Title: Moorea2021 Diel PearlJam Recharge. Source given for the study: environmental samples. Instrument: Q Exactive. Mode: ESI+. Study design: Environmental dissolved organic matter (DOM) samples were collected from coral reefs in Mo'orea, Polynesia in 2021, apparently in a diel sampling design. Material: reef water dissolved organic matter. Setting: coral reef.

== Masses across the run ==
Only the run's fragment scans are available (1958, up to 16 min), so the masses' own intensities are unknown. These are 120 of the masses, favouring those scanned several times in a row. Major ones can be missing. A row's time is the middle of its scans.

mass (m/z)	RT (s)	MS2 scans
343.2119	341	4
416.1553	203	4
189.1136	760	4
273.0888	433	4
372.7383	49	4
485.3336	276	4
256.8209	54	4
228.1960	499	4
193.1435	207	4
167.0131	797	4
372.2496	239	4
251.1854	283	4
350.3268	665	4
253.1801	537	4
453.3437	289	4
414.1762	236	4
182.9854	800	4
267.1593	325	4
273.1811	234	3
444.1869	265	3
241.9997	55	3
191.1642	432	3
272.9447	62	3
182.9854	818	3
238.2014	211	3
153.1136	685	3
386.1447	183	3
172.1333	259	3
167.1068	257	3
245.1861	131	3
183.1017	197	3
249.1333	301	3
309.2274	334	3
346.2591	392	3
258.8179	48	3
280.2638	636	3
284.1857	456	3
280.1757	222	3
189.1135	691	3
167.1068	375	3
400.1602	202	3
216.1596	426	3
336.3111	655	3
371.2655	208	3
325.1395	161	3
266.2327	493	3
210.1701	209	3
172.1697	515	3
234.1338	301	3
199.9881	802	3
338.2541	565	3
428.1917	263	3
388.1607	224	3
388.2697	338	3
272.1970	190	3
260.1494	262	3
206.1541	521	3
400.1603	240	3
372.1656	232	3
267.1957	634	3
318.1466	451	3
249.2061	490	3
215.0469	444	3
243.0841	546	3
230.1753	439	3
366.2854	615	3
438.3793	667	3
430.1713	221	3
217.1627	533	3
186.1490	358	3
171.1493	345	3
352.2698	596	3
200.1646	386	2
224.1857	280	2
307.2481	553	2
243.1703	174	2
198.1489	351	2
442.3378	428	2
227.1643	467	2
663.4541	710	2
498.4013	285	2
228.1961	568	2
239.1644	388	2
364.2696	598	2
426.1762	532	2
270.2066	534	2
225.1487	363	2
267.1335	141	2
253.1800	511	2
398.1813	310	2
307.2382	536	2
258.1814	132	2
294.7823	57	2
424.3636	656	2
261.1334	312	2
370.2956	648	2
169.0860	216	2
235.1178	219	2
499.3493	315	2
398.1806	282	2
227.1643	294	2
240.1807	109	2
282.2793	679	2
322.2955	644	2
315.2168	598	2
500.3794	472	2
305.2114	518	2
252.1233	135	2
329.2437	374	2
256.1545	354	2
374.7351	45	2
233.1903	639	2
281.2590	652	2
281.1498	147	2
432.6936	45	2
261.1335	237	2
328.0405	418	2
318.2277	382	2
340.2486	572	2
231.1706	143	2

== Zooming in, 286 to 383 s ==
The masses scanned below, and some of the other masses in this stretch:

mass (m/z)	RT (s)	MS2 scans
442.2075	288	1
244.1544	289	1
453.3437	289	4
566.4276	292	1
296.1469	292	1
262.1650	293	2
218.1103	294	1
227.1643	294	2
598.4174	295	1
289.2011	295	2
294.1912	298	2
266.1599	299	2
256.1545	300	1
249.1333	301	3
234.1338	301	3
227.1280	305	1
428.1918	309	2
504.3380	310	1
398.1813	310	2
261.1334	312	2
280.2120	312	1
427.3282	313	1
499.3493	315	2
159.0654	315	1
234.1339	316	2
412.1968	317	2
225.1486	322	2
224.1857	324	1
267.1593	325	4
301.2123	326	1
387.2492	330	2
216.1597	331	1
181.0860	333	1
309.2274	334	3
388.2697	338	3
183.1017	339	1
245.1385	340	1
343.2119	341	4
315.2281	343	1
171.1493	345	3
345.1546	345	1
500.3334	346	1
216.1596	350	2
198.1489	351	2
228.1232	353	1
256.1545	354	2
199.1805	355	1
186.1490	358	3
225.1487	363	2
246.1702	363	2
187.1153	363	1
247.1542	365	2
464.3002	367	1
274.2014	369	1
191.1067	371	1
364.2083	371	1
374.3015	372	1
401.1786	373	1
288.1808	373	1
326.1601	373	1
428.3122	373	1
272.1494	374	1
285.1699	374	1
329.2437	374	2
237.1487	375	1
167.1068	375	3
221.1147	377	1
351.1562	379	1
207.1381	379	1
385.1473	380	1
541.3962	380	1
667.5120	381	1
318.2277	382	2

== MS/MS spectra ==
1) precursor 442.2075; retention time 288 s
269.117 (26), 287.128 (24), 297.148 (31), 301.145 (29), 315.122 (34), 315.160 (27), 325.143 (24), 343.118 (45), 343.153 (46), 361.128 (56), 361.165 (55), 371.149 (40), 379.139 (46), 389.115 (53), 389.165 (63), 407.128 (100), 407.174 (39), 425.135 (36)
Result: Likely formula C21H28O9 ([M+NH4]+, ion C21H32NO9+).
Fragment ions:
- 379.139: C19H23O8+
- 371.149: C21H23O6+
- 361.165: C20H25O6+
- 361.128: C19H21O7+
- 343.153: C20H23O5+
- 343.118: C19H19O6+
- 325.143: C20H21O4+
- 315.160: C19H23O4+
- 315.122: C18H19O5+
- 301.145: C18H21O4+
- 297.148: C19H21O3+

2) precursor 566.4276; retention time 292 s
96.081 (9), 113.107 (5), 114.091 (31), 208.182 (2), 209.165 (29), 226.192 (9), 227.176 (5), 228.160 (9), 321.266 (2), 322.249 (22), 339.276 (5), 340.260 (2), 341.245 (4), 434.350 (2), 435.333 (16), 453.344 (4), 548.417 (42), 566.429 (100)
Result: [M+H]+ of C30H55N5O5; best candidate, uncertain: O=C1CCCCCNC(=O)CCCCCNC(=O)CCCCCNC(=O)CCCCCNC(=O)CCCCCN1.
Fragment ions:
- 566.429: C30H56N5O5+ (precursor)
- 548.417: C30H54N5O4+ loss of H2O
- 453.344: C24H45N4O4+ loss of C6H11NO
- 435.333: C24H43N4O3+ loss of C6H13NO2
- 434.350: C24H44N5O2+ loss of C6H12O3
- 341.245: C18H33N2O4+
- 340.260: C18H34N3O3+
- 339.276: C18H35N4O2+
- 322.249: C18H32N3O2+
- 321.266: C18H33N4O+
- 228.160: C12H22NO3+
- 227.176: C12H23N2O2+
- 226.192: C12H24N3O+
- 209.165: C12H21N2O+
- 114.091: C6H12NO+
- 113.107: C6H13N2+
- 96.081: C6H10N+
Structure candidates for C30H55N5O5 [M+H]+, most likely first:
- O=C1CCCCCNC(=O)CCCCCNC(=O)CCCCCNC(=O)CCCCCNC(=O)CCCCCN1 0.58
- not listed 0.42

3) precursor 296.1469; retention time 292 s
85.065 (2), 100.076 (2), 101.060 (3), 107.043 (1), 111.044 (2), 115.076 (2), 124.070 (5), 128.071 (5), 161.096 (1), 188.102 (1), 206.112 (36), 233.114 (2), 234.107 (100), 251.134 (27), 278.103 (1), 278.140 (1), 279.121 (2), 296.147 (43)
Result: The ion is C13H23NNaO5+. This ion alone may not settle the call. Some main peaks are unassigned, so the spectrum may be mixed.

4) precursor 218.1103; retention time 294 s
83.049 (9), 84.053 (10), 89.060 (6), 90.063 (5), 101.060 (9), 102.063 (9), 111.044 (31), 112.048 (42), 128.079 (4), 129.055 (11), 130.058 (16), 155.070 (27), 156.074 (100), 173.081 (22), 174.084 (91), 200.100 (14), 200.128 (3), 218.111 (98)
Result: The ion is C10H17O5+. The selected precursor is its M+1 isotope peak.

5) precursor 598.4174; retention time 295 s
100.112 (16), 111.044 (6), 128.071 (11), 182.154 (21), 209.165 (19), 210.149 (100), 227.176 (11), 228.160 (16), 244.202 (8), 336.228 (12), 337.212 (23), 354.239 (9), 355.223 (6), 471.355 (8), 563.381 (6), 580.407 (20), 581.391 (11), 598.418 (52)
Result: Likely formula C30H55N5O7 ([M+H]+, ion C30H56N5O7+).
Fragment ions:
- 598.418: C30H56N5O7+ (precursor)
- 581.391: C30H53N4O7+ loss of NH3
- 580.407: C30H54N5O6+ loss of H2O
- 563.381: C30H51N4O6+ loss of H2O + NH3
- 471.355: C24H47N4O5+ loss of C6H9NO2
- 355.223: C18H31N2O5+
- 354.239: C18H32N3O4+
- 337.212: C18H29N2O4+
- 336.228: C18H30N3O3+
- 244.202: C12H26N3O2+
- 228.160: C12H22NO3+
- 227.176: C12H23N2O2+
- 210.149: C12H20NO2+
- 209.165: C12H21N2O+
- 182.154: C11H20NO+
- 128.071: C6H10NO2+
- 111.044: C6H7O2+
- 100.112: C6H14N+

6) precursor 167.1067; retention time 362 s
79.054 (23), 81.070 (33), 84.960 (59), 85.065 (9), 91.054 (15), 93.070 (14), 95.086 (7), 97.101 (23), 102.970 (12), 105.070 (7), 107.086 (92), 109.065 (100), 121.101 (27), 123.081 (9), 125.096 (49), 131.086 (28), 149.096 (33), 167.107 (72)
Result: Likely formula C10H14O2 ([M+H]+, ion C10H15O2+).
Fragment ions:
- 167.107: C10H15O2+ (precursor)
- 149.096: C10H13O+ loss of H2O
- 131.086: C10H11+ loss of 2 H2O
- 125.096: C8H13O+ loss of C2H2O
- 123.081: C8H11O+ loss of C2H4O
- 121.101: C9H13+ loss of CH2O2
- 109.065: C7H9O+ loss of C3H6O
- 107.086: C8H11+ loss of C2H4O2
- 105.070: C8H9+ loss of C2H6O2
- 97.101: C7H13+ loss of C3H2O2
- 95.086: C7H11+ loss of C3H4O2
- 93.070: C7H9+ loss of C3H6O2
- 91.054: C7H7+ loss of C3H8O2
- 85.065: C5H9O+ loss of C5H6O
- 81.070: C6H9+ loss of C4H6O2
- 79.054: C6H7+ loss of C4H8O2

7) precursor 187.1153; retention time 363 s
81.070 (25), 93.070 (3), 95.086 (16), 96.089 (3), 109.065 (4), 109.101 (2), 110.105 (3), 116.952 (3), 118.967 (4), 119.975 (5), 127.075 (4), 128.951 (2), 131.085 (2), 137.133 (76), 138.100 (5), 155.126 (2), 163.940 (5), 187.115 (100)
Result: Likely formula C10H18OS ([M+H]+, ion C10H19OS+).
Fragment ions:
- 187.115: C10H19OS+ (precursor)
- 137.133: C10H17+ loss of H2OS
- 109.065: C7H9O+
- 95.086: C7H11+ loss of C3H8OS
- 81.070: C6H9+ loss of C4H10OS
Structure candidates for C10H18OS [M+H]+, most likely first:
- 1,7,7-trimethyl-2-sulfanyloxybicyclo[2.2.1]heptane, CC1(C)C2CCC1(C)C(OS)C2 0.09
- 2-hydroxysulfanyl-1,7,7-trimethylbicyclo[2.2.1]heptane, CC1(C)C2CCC1(C)C(SO)C2 0.09
- not listed 0.82

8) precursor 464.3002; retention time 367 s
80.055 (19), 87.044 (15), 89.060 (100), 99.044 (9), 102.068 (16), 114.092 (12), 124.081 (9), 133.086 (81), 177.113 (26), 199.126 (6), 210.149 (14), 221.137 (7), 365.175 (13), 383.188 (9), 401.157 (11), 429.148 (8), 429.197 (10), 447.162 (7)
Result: Low-mass fragments fit 133.086 C6H13O3+, 114.092 C6H12NO+, 99.044 C5H7O2+, 89.060 C4H9O2+, 87.044 C4H7O2+. Formula candidates: C26H42NO6+, score 0.31.

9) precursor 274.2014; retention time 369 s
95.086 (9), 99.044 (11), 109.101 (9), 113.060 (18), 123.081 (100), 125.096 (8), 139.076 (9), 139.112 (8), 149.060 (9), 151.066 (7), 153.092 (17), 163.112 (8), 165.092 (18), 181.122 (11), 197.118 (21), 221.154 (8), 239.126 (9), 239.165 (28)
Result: Likely formula C14H24O4 ([M+NH4]+, ion C14H28NO4+).
Fragment ions:
- 239.165: C14H23O3+ loss of H2O + NH3
- 221.154: C14H21O2+ loss of 2 H2O + NH3
- 197.118: C11H17O3+
- 181.122: C11H17O2+
- 163.112: C11H15O+
- 149.060: C9H9O2+
- 139.112: C9H15O+ loss of C5H13NO3
- 139.076: C8H11O2+
- 125.096: C8H13O+ loss of C6H15NO3
- 123.081: C8H11O+
- 113.060: C6H9O2+ loss of C8H19NO2
- 109.101: C8H13+ loss of C6H15NO4
- 99.044: C5H7O2+ loss of C9H21NO2
- 95.086: C7H11+ loss of C7H17NO4

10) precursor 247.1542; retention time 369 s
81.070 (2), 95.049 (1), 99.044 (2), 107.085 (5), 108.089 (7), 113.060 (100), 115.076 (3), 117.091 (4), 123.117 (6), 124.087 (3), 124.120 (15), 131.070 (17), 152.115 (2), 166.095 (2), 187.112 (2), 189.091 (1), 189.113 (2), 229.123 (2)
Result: Likely formula C12H22O5 ([M+H]+, ion C12H23O5+).
Fragment ions:
- 131.070: C6H11O3+ loss of C6H12O2
- 123.117: C9H15+ loss of C3H8O5
- 113.060: C6H9O2+ loss of C6H14O3
- 107.085: C8H11+

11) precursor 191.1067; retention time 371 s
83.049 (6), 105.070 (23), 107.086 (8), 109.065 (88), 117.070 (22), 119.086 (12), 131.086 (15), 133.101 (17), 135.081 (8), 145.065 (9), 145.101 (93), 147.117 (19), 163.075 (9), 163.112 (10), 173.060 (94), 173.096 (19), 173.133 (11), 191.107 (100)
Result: The ion is C12H15O2+.
Fragment ions:
- 191.107: C12H15O2+ (precursor)
- 173.096: C12H13O+ loss of H2O
- 163.112: C11H15O+ loss of CO
- 163.075: C10H11O2+ loss of C2H4
- 147.117: C11H15+ loss of CO2
- 145.101: C11H13+ loss of CH2O2
- 145.065: C10H9O+ loss of C2H6O
- 135.081: C9H11O+ loss of C3H4O
- 133.101: C10H13+ loss of C2H2O2
- 131.086: C10H11+ loss of C2H4O2
- 119.086: C9H11+ loss of C3H4O2
- 117.070: C9H9+ loss of C3H6O2
- 109.065: C7H9O+ loss of C5H6O
- 107.086: C8H11+ loss of C4H4O2
- 105.070: C8H9+ loss of C4H6O2
- 83.049: C5H7O+ loss of C7H8O

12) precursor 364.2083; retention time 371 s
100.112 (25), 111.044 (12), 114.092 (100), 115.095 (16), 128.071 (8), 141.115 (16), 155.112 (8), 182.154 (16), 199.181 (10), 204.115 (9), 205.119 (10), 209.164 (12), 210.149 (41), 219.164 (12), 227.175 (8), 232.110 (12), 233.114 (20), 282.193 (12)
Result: Low-mass fragments fit 128.071 C6H10NO2+, 114.092 C6H12NO+, 111.044 C6H7O2+, 100.112 C6H14N+. Formula candidates: C15H30N3O7+, score 0.37.

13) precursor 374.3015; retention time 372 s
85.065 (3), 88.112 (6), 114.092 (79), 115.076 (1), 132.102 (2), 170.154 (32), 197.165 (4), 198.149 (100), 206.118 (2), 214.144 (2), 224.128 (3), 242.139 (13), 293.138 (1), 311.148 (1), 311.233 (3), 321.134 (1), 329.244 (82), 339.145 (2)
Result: Best ion formula, uncertain: C19H40N3O4+.
Fragment ions:
- 329.244: C17H33N2O4+ loss of C2H7N
- 198.149: C11H20NO2+ loss of C8H20N2O2
- 197.165: C11H21N2O+ loss of C8H19NO3
- 170.154: C10H20NO+
- 114.092: C6H12NO+
- 88.112: C5H14N+

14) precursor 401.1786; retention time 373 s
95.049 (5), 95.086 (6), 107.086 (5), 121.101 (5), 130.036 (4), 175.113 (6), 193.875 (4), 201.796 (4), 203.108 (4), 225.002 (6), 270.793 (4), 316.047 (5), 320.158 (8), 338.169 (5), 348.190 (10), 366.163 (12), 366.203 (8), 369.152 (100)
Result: Losses from the precursor: CH4O to 369.152. Low-mass fragments fit 107.086 C8H11+, 95.086 C7H11+, 95.049 C6H7O+.

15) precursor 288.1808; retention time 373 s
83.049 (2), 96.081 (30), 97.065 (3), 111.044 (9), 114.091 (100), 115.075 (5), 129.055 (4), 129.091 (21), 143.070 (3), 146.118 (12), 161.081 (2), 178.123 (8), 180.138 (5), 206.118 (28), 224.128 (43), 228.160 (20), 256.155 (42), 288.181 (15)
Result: Likely formula C14H25NO5 ([M+H]+, ion C14H26NO5+). Class: Fatty Acyls.
Fragment ions:
- 288.181: C14H26NO5+ (precursor)
- 256.155: C13H22NO4+ loss of CH4O
- 228.160: C12H22NO3+ loss of C2H4O2
- 224.128: C12H18NO3+
- 206.118: C12H16NO2+
- 180.138: C11H18NO+ loss of C3H8O4
- 178.123: C11H16NO+
- 146.118: C7H16NO2+ loss of C7H10O3
- 129.091: C7H13O2+ loss of C7H13NO3
- 115.075: C6H11O2+ loss of C8H15NO3
- 114.091: C6H12NO+ loss of C8H14O4
- 111.044: C6H7O2+ loss of C8H19NO3
- 96.081: C6H10N+ loss of C8H16O5
Structure candidates for C14H25NO5 [M+H]+, most likely first:
- COC(=O)CCCCCNC(=O)CCCCCC(=O)O (in silico) 0.10
- COC(=O)CCCCCNC(=O)CCCCC(=O)OC (in silico) 0.05
- not listed 0.85

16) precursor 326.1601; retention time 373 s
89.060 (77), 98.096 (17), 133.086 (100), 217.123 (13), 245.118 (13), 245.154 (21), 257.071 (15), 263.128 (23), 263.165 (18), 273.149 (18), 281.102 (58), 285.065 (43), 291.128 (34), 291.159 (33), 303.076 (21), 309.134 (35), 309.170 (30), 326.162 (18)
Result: Likely formula C16H20O6 ([M+NH4]+, ion C16H24NO6+).
Fragment ions:
- 326.162: C16H24NO6+ (precursor)
- 309.134: C16H21O6+ loss of NH3
- 281.102: C14H17O6+ loss of C2H7N
- 263.128: C15H19O4+ loss of CH5NO2
- 245.118: C15H17O3+
- 217.123: C14H17O2+ loss of C2H7NO4
- 133.086: C6H13O3+ loss of C10H11NO3
- 89.060: C4H9O2+

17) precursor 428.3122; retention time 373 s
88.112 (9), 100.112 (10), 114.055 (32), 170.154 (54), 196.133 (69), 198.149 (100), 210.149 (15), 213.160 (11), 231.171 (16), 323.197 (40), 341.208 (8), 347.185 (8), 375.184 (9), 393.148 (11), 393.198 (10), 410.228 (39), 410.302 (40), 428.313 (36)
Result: Likely formula C22H41N3O5 ([M+H]+, ion C22H42N3O5+).
Fragment ions:
- 428.313: C22H42N3O5+ (precursor)
- 410.302: C22H40N3O4+ loss of H2O
- 341.208: C17H29N2O5+ loss of C5H13N
- 231.171: C11H23N2O3+ loss of C11H19NO2
- 213.160: C11H21N2O2+
- 210.149: C12H20NO2+
- 198.149: C11H20NO2+
- 196.133: C11H18NO2+
- 170.154: C10H20NO+
- 114.055: C5H8NO2+
- 100.112: C6H14N+
- 88.112: C5H14N+

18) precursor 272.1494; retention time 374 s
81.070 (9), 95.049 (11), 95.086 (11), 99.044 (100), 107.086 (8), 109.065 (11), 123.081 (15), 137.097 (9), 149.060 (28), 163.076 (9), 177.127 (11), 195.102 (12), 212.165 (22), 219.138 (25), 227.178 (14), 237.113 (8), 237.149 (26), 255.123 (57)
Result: The ion is C13H22NO5+.
Fragment ions:
- 255.123: C13H19O5+ loss of NH3
- 195.102: C11H15O3+ loss of C2H7NO2
- 177.127: C12H17O+ loss of CH5NO4
- 163.076: C10H11O2+
- 149.060: C9H9O2+
- 137.097: C9H13O+ loss of C4H9NO4
- 123.081: C8H11O+ loss of C5H11NO4
- 109.065: C7H9O+ loss of C6H13NO4
- 107.086: C8H11+ loss of C5H11NO5
- 99.044: C5H7O2+ loss of C8H15NO3
- 95.086: C7H11+ loss of C6H11NO5
- 95.049: C6H7O+ loss of C7H15NO4
- 81.070: C6H9+ loss of C7H13NO5

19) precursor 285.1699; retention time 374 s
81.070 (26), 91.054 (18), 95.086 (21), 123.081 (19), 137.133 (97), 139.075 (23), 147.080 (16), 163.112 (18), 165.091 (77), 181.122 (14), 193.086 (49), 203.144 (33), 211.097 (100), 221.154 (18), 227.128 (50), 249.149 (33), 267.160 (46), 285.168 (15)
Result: The ion is C15H25O5+.
Fragment ions:
- 285.168: C15H25O5+ (precursor)
- 267.160: C15H23O4+ loss of H2O
- 249.149: C15H21O3+ loss of 2 H2O
- 227.128: C12H19O4+ loss of C3H6O
- 221.154: C14H21O2+ loss of CH2O2 + H2O
- 211.097: C11H15O4+ loss of C4H10O
- 203.144: C14H19O+
- 181.122: C11H17O2+ loss of C4H8O3
- 165.091: C10H13O2+ loss of C5H12O3
- 163.112: C11H15O+ loss of C4H10O4
- 147.080: C10H11O+
- 139.075: C8H11O2+ loss of C7H14O3
- 137.133: C10H17+ loss of C5H8O5
- 123.081: C8H11O+ loss of C7H14O4
- 95.086: C7H11+ loss of C8H14O5
- 91.054: C7H7+ loss of C8H18O5
- 81.070: C6H9+

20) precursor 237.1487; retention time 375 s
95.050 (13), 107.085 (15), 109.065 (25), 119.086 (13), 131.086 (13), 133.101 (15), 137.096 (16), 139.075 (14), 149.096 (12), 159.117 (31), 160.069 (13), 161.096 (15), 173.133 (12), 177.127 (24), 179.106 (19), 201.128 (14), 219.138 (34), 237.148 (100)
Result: Level 3: related to the [M+H-2H2O]+ ion of Dihydroartemisinin, CC1CCC2C(C)C(O)OC3OC4(C)CCC1C32OO4, with -C (-12.0000 Da). Ion formula C14H21O3+. The formula is firmer than the structure.
Fragment ions:
- 237.148: C14H21O3+ (precursor)
- 219.138: C14H19O2+ loss of H2O
- 201.128: C14H17O+ loss of 2 H2O
- 179.106: C11H15O2+ loss of C3H6O
- 177.127: C12H17O+ loss of C2H4O2
- 173.133: C13H17+ loss of CH2O2 + H2O
- 161.096: C11H13O+ loss of C3H8O2
- 159.117: C12H15+ loss of C2H6O3
- 149.096: C10H13O+ loss of C4H8O2
- 139.075: C8H11O2+ loss of C6H10O
- 137.096: C9H13O+ loss of C5H8O2
- 133.101: C10H13+ loss of C4H8O3
- 131.086: C10H11+ loss of C4H10O3
- 119.086: C9H11+ loss of C5H10O3
- 109.065: C7H9O+ loss of C7H12O2
- 107.085: C8H11+ loss of C6H10O3
- 95.050: C6H7O+ loss of C8H14O2

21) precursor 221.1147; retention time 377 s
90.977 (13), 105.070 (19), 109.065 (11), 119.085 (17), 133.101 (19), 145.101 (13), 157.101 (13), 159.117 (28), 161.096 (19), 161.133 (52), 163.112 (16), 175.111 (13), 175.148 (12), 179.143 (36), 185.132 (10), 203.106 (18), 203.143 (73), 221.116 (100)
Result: The ion is C11H18NaO3+. This ion alone may not settle the call.

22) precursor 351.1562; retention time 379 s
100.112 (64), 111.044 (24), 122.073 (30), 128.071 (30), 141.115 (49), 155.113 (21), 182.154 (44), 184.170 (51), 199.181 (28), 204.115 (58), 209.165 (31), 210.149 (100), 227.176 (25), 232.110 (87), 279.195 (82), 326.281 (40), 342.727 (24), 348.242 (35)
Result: Best ion formula, uncertain: C18H27N2OS2+. This scan alone may not settle the call. Some main peaks are unassigned, so the spectrum may be mixed.

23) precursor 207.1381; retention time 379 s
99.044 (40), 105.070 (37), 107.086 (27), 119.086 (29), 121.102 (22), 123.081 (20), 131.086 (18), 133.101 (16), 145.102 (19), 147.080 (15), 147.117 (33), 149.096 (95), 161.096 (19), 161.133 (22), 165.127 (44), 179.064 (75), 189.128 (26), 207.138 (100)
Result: The ion is C13H19O2+.
Fragment ions:
- 207.138: C13H19O2+ (precursor)
- 189.128: C13H17O+ loss of H2O
- 165.127: C11H17O+ loss of C2H2O
- 161.133: C12H17+ loss of CH2O2
- 161.096: C11H13O+ loss of C2H6O
- 149.096: C10H13O+ loss of C3H6O
- 147.117: C11H15+ loss of C2H4O2
- 147.080: C10H11O+ loss of C3H8O
- 145.102: C11H13+ loss of C2H6O2
- 133.101: C10H13+ loss of C3H6O2
- 131.086: C10H11+ loss of C3H8O2
- 123.081: C8H11O+ loss of C5H8O
- 121.102: C9H13+ loss of C4H6O2
- 119.086: C9H11+ loss of C4H8O2
- 107.086: C8H11+ loss of C5H8O2
- 105.070: C8H9+ loss of C5H10O2
- 99.044: C5H7O2+ loss of C8H12

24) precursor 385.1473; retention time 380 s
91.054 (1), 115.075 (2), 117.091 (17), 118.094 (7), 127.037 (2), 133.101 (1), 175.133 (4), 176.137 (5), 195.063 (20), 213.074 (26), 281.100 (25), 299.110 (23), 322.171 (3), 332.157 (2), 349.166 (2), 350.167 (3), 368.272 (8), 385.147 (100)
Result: [M+Na]+ of C16H26O9; a weak lead is CC(O)CC(=O)OC(C)CC(=O)OC(C)CC(=O)OC(C)CC(=O)O or something close to it. Class: Carboxylic acids and derivatives.
Fragment ions:
- 385.147: C16H26NaO9+ (precursor)
- 299.110: C12H20NaO7+ loss of C4H6O2
- 281.100: C12H18NaO6+ loss of C4H8O3
- 213.074: C8H14NaO5+ loss of C8H12O4
- 195.063: C8H12NaO4+ loss of C8H14O5
- 175.133: C9H19O3+
- 133.101: C10H13+
- 127.037: C4H8NaO3+
- 117.091: C6H13O2+
- 115.075: C6H11O2+
- 91.054: C7H7+
Structure candidates for C16H26O9 [M+Na]+, most likely first:
- CC(O)CC(=O)OC(C)CC(=O)OC(C)CC(=O)OC(C)CC(=O)O 0.40
- not listed 0.60

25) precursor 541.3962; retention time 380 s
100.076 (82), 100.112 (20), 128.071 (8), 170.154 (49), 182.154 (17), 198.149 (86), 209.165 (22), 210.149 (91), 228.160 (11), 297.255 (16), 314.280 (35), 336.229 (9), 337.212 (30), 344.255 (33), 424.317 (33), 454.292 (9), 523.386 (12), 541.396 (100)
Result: Likely formula C28H52N4O6 ([M+H]+, ion C28H53N4O6+).
Fragment ions:
- 541.396: C28H53N4O6+ (precursor)
- 523.386: C28H51N4O5+ loss of H2O
- 454.292: C23H40N3O6+ loss of C5H13N
- 424.317: C23H42N3O4+ loss of C5H11NO2
- 344.255: C17H34N3O4+ loss of C11H19NO2
- 337.212: C18H29N2O4+
- 336.229: C18H30N3O3+
- 314.280: C17H36N3O2+
- 297.255: C17H33N2O2+
- 228.160: C12H22NO3+
- 210.149: C12H20NO2+
- 209.165: C12H21N2O+
- 198.149: C11H20NO2+
- 182.154: C11H20NO+
- 170.154: C10H20NO+
- 128.071: C6H10NO2+
- 100.112: C6H14N+
- 100.076: C5H10NO+

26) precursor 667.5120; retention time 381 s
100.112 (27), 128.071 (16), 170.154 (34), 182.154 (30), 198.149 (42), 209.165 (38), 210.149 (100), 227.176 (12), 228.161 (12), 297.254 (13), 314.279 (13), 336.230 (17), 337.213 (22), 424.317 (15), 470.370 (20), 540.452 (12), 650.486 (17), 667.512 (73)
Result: Likely formula C35H66N6O6 ([M+H]+, ion C35H67N6O6+).
Fragment ions:
- 667.512: C35H67N6O6+ (precursor)
- 650.486: C35H64N5O6+ loss of NH3
- 540.452: C34H58N3O2+
- 470.370: C24H48N5O4+ loss of C11H19NO2
- 424.317: C23H42N3O4+
- 297.254: C17H33N2O2+
- 227.176: C12H23N2O2+
- 210.149: C12H20NO2+
- 209.165: C12H21N2O+
- 198.149: C11H20NO2+
- 182.154: C11H20NO+
- 170.154: C10H20NO+
- 128.071: C6H10NO2+
- 100.112: C6H14N+

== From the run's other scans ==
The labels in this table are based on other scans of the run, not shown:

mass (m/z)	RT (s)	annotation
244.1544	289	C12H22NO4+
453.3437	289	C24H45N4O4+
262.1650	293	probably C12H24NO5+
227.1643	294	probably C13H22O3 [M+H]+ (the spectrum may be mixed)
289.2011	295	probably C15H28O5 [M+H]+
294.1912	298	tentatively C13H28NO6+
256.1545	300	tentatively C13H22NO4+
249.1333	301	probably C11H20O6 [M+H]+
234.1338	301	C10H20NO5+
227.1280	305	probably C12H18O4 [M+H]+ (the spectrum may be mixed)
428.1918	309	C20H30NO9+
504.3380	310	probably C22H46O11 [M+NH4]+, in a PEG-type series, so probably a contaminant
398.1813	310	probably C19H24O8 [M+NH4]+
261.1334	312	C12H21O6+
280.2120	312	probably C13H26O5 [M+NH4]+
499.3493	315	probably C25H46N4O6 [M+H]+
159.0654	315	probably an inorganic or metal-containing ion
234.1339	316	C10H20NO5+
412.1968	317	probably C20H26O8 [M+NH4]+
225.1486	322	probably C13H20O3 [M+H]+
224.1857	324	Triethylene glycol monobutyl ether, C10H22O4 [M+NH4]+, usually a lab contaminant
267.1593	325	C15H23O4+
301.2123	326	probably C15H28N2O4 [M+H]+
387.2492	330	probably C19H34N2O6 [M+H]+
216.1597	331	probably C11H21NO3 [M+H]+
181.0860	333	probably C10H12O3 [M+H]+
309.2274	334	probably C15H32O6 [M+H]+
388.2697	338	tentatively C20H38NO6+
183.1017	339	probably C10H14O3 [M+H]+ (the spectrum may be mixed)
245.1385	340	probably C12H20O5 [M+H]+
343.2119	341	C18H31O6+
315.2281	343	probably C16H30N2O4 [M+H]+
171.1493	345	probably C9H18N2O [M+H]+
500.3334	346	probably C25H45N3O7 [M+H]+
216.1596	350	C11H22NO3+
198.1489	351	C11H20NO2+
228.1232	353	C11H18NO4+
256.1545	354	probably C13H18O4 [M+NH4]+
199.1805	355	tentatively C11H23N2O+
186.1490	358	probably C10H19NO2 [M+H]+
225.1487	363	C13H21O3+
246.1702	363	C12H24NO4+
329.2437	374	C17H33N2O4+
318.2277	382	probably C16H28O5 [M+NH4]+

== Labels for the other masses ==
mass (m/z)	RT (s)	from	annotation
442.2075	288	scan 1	probably C21H28O9 [M+NH4]+
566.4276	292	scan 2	tentatively O=C1CCCCCNC(=O)CCCCCNC(=O)CCCCCNC(=O)CCCCCNC(=O)CCCCCN1, C30H55N5O5 [M+H]+, usually a lab contaminant
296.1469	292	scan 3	probably C13H23NNaO5+ (the spectrum may be mixed)
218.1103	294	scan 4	perhaps an isotope peak of C10H17O5+
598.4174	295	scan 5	probably C30H55N5O7 [M+H]+
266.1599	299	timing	probably [M+NH4]+ of the molecule that gives 249.1333 (C11H20O6)
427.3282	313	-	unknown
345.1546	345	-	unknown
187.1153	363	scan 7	probably C10H18OS [M+H]+
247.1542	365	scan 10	probably C12H22O5 [M+H]+
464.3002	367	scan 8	unknown
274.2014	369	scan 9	probably C14H24O4 [M+NH4]+
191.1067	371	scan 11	C12H15O2+
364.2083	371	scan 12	unknown
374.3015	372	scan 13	tentatively C19H40N3O4+
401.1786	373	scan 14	unknown
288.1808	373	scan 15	probably C14H25NO5 [M+H]+
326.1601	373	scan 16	probably C16H20O6 [M+NH4]+
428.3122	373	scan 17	probably C22H41N3O5 [M+H]+
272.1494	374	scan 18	C13H22NO5+
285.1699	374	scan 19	C15H25O5+
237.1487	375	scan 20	C14H21O3+
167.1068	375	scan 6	probably C10H14O2 [M+H]+
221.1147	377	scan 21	probably C11H18NaO3+
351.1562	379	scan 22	tentatively C18H27N2OS2+ (the spectrum may be mixed)
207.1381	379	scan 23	C13H19O2+
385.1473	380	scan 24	tentatively CC(O)CC(=O)OC(C)CC(=O)OC(C)CC(=O)OC(C)CC(=O)O or an isomer, C16H26O9 [M+Na]+
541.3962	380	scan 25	probably C28H52N4O6 [M+H]+
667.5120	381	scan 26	probably C35H66N6O6 [M+H]+

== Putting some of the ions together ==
- At 301 s, 2 masses probably come from one molecule, C11H20O6: 249.1333 [M+H]+ and 266.1599 [M+NH4]+.